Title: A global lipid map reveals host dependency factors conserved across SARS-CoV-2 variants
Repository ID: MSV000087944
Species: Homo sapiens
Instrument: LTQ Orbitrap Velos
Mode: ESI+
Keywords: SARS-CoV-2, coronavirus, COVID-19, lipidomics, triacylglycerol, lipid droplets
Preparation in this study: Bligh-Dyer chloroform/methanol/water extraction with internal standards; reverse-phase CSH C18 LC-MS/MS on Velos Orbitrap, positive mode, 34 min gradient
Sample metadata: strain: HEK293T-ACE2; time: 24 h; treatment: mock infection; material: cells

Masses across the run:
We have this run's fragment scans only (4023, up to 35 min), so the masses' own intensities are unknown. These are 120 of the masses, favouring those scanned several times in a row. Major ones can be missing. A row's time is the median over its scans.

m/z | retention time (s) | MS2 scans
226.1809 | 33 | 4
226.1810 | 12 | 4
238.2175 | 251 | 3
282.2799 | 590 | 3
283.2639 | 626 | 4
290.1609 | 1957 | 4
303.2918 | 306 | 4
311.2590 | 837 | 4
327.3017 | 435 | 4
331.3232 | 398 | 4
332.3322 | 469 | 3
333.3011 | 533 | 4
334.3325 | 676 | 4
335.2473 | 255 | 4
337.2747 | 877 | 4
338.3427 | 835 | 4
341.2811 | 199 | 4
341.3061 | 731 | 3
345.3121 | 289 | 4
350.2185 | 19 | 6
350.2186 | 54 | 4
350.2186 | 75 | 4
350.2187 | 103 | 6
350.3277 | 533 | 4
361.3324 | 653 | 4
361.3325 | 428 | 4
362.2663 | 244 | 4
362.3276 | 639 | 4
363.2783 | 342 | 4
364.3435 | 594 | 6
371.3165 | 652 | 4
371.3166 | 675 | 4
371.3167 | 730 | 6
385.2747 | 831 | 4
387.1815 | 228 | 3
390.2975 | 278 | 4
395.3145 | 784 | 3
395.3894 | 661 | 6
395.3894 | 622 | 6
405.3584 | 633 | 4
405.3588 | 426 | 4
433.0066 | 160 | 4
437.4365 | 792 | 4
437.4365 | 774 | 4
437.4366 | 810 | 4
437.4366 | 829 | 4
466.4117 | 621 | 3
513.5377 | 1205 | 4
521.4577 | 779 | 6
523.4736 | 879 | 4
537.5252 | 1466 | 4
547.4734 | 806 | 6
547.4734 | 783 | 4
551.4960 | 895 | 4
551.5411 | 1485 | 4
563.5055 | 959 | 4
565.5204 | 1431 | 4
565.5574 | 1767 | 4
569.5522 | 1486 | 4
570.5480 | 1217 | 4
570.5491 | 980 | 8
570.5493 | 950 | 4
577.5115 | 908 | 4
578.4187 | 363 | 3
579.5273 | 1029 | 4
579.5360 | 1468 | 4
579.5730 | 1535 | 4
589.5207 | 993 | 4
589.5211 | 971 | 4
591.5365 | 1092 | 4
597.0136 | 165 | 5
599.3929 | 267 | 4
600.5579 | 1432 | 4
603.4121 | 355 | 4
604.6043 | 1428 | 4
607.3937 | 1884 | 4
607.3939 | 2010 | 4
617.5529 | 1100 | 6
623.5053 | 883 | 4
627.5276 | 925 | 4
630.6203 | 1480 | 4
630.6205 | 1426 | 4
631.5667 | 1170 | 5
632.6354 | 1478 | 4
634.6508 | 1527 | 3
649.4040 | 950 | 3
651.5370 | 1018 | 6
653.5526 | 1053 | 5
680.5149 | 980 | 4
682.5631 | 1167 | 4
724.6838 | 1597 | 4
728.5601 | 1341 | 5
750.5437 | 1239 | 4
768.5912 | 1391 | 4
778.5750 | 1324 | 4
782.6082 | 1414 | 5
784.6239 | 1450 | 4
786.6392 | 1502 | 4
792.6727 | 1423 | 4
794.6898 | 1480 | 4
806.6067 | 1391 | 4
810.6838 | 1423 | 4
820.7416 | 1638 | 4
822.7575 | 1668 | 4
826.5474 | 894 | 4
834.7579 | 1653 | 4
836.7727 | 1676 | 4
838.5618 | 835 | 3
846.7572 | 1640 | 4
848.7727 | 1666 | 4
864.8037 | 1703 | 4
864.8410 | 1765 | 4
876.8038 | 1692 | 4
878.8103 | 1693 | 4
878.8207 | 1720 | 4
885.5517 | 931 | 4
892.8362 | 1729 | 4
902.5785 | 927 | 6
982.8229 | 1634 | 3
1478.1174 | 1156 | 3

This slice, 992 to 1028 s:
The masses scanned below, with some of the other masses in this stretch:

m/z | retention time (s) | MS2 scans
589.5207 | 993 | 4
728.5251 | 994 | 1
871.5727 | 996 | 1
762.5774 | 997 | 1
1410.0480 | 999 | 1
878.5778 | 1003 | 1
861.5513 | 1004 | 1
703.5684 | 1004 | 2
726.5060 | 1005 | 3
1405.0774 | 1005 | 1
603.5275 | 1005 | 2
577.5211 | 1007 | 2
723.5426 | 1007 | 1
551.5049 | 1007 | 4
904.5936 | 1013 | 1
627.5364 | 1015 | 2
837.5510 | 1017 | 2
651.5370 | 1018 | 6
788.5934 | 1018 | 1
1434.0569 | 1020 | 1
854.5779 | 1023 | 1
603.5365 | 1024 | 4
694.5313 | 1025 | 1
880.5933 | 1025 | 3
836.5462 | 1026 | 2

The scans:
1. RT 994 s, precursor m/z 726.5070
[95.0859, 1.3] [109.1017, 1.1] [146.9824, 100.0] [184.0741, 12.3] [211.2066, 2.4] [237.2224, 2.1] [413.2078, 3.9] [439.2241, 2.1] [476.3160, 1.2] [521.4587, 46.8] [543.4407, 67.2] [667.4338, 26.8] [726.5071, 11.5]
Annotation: Losses from the precursor: C3H9N to 667.4338. Ion C38H74NNaO8P+, likely [M+Na]+ of C38H74NO8P; structure open. Class: Glycerophospholipids.

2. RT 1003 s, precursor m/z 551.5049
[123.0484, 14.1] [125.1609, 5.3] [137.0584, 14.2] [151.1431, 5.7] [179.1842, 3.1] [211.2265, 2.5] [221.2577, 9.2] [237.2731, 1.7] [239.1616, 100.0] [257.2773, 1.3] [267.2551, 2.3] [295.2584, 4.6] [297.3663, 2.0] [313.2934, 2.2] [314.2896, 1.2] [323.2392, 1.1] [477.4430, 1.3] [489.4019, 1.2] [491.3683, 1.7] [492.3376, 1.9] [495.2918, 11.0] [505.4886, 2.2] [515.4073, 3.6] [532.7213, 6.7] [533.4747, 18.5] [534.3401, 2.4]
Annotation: Best ion formula, uncertain: C35H67O4+. This scan alone may not settle the call. Much of the strong signal is not assigned to this ion.

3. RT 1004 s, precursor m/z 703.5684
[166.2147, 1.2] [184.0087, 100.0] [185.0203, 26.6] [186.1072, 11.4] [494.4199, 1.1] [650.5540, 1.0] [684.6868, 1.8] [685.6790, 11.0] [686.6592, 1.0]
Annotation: Best ion formula, uncertain: C47H75O4+. This scan alone may not settle the call. Much of the strong signal is not assigned to this ion.

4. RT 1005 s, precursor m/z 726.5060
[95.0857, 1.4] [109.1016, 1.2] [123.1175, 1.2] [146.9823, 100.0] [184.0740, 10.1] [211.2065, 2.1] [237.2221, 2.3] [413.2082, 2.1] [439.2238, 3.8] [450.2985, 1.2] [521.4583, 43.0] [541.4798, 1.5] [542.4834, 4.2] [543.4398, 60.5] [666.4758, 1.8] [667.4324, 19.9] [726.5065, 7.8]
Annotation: Losses from the precursor: C3H9N to 667.4324. Ion C38H74NNaO8P+, likely [M+Na]+ of C38H74NO8P; structure open. Class: Glycerophospholipids.

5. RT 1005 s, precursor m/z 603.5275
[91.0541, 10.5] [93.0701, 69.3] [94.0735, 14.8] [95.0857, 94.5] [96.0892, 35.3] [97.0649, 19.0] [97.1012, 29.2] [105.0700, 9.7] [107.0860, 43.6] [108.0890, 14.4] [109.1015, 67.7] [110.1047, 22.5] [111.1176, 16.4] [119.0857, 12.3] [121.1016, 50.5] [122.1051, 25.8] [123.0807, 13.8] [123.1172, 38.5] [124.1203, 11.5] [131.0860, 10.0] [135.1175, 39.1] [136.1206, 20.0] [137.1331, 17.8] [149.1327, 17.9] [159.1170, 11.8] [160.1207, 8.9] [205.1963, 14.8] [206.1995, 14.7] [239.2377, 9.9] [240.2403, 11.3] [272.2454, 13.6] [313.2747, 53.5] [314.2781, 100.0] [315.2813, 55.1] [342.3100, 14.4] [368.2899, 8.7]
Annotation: Best ion formula, uncertain: C39H69O4+. What was isolated is the M+2 isotope of that ion.

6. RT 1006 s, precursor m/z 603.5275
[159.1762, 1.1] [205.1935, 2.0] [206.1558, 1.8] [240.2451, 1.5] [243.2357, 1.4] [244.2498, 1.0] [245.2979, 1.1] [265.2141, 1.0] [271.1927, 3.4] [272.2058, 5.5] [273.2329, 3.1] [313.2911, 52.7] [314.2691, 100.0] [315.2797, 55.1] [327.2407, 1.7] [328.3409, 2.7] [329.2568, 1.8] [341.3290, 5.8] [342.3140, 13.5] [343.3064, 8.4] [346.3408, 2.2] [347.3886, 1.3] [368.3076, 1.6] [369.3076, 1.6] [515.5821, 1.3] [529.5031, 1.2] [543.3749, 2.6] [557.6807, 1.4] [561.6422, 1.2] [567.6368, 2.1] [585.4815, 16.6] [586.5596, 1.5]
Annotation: Best ion formula, uncertain: C39H69O4+. What was isolated is the M+2 isotope of that ion.

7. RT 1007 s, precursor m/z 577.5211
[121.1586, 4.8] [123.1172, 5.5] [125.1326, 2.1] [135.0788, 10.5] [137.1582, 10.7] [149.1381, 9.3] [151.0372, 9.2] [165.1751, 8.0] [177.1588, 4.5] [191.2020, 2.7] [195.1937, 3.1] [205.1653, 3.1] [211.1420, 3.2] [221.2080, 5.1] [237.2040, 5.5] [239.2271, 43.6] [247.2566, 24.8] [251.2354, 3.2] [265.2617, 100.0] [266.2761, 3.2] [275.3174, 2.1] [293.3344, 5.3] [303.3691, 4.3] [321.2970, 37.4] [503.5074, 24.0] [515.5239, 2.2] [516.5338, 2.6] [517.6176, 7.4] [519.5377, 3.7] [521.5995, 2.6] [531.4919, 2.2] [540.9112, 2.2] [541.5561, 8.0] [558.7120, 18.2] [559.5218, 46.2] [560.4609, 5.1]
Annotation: The ion is C37H69O4+. This scan alone may not settle the call. Much of the strong signal is not assigned to this ion.

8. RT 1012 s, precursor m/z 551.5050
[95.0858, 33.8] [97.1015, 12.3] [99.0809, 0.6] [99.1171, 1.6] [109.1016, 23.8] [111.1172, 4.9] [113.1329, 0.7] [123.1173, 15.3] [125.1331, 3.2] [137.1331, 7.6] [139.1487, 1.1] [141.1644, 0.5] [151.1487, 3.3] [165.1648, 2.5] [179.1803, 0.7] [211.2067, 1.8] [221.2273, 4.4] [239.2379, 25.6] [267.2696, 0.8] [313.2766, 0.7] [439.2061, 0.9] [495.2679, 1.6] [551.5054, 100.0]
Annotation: The ion is C35H67O4+. Class: Glycerolipids.

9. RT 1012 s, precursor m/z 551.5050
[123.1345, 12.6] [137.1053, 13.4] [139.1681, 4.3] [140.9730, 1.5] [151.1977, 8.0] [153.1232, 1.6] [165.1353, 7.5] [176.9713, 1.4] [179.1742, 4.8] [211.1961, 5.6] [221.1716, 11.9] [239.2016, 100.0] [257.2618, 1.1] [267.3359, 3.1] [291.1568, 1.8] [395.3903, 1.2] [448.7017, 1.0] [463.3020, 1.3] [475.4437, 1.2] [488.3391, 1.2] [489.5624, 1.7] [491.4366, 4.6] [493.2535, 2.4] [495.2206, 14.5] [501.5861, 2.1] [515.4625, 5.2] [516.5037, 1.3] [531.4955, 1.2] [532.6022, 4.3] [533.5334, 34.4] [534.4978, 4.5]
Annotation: Best ion formula, uncertain: C35H67O4+.

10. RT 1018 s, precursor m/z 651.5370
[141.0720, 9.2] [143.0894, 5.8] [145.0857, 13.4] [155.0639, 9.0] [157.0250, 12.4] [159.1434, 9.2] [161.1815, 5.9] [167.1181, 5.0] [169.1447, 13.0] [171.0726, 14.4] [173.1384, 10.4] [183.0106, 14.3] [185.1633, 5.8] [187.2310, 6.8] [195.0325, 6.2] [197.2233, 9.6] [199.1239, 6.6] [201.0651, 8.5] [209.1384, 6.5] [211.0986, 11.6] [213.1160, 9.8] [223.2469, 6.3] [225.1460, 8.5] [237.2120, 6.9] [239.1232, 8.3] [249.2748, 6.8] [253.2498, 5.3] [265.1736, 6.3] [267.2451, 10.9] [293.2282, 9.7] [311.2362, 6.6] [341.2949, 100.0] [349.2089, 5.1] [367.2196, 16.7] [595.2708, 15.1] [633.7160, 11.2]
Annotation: Best ion formula, uncertain: C43H71O4+. This scan alone may not settle the call. Much of the strong signal is not assigned to this ion.

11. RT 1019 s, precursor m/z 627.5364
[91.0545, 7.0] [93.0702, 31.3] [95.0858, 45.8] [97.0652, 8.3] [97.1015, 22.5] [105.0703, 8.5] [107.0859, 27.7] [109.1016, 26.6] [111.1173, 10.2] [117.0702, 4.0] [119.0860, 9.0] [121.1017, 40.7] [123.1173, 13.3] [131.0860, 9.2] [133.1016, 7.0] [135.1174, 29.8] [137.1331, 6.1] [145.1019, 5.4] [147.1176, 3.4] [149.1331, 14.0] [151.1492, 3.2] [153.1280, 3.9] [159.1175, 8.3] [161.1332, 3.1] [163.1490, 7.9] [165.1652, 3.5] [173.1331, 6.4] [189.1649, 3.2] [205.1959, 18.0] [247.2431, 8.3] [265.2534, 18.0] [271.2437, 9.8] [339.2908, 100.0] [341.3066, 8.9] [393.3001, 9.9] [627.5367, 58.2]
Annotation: Ion C41H71O4+, likely [M+H-H2O]+ of C41H72O5; structure open. Class: Glycerolipids.

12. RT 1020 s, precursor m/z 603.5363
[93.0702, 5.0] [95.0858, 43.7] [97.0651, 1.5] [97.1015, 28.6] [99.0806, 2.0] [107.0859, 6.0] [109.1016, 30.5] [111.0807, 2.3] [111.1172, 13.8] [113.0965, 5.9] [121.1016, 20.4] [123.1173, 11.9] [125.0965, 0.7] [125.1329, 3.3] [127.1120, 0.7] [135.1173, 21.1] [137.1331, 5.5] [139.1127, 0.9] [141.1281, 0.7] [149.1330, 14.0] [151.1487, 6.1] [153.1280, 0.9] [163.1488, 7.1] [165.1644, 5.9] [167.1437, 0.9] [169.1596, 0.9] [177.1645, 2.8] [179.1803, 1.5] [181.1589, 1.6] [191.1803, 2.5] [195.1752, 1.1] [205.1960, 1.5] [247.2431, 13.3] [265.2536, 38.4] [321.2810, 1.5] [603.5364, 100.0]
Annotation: Ion C39H71O4+, likely [M+H-H2O]+ of C39H72O5; structure open. Class: Glycerolipids.

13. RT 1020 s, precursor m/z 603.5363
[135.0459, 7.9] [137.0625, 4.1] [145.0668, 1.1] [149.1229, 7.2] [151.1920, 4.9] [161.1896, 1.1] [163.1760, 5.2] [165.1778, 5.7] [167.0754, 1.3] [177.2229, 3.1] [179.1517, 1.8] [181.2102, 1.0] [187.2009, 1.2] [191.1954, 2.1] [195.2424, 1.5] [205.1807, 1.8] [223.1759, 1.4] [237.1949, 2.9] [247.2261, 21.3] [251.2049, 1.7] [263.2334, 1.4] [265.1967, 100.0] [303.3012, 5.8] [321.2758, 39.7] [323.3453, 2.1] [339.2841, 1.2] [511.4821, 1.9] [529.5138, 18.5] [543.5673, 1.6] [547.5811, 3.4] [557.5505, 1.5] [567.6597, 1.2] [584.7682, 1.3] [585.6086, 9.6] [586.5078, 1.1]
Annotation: Best ion formula, uncertain: C39H71O4+.

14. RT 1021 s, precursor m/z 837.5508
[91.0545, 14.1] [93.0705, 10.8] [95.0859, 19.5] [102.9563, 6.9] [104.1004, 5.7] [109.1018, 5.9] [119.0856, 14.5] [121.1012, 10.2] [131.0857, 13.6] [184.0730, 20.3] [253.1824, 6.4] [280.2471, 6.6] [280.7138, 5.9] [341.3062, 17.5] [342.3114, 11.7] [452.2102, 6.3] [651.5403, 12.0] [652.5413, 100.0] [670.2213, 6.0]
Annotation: The ion is C46H79NO10P+. What was isolated is the M+1 isotope of that ion.

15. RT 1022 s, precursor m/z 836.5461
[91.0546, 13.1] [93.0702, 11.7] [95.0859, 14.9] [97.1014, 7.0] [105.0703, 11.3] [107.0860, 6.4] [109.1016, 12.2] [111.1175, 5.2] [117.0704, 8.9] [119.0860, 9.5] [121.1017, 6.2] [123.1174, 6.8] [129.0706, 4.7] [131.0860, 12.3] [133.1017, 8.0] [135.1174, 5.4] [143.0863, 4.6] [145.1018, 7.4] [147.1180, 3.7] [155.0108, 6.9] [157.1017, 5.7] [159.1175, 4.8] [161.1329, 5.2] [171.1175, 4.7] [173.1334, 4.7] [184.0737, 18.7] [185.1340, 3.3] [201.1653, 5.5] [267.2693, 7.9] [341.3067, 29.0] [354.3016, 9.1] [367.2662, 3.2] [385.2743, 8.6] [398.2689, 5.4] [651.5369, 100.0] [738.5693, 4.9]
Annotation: PS 40:6, C46H78NO10P, [M+H]+; phosphatidylserine by its class-specific fragments.

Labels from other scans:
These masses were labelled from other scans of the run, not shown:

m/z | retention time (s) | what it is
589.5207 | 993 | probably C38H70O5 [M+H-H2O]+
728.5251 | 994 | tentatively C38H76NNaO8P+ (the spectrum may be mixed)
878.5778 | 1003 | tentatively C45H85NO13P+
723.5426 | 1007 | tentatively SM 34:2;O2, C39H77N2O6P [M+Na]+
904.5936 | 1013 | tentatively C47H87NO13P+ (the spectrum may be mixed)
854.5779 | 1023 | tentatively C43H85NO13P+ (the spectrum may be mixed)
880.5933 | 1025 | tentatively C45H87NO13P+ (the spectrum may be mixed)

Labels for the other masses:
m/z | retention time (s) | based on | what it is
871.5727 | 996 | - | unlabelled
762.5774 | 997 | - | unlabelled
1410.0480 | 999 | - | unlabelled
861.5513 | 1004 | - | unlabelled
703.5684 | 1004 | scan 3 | tentatively C47H75O4+ (the spectrum may be mixed)
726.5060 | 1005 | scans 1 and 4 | probably C38H74NO8P [M+Na]+
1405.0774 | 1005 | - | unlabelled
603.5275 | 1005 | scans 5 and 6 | perhaps an isotope peak of C39H69O4+
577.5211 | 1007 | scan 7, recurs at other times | probably C37H69O4+ (the spectrum may be mixed) (perhaps background, or a peak's tail)
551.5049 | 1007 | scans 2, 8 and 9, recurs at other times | tentatively C35H67O4+ (the spectrum may be mixed) (perhaps background, or a peak's tail)
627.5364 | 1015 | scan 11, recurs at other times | probably C41H72O5 [M+H-H2O]+ (perhaps background, or a peak's tail)
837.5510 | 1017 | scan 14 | perhaps an isotope peak of C46H79NO10P+
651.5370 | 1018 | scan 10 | tentatively C43H71O4+ (the spectrum may be mixed)
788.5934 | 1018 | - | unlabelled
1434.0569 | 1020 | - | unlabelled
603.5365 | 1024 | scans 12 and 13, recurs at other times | probably C39H72O5 [M+H-H2O]+ (perhaps background, or a peak's tail)
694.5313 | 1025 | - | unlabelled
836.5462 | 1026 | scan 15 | PS 40:6, C46H78NO10P [M+H]+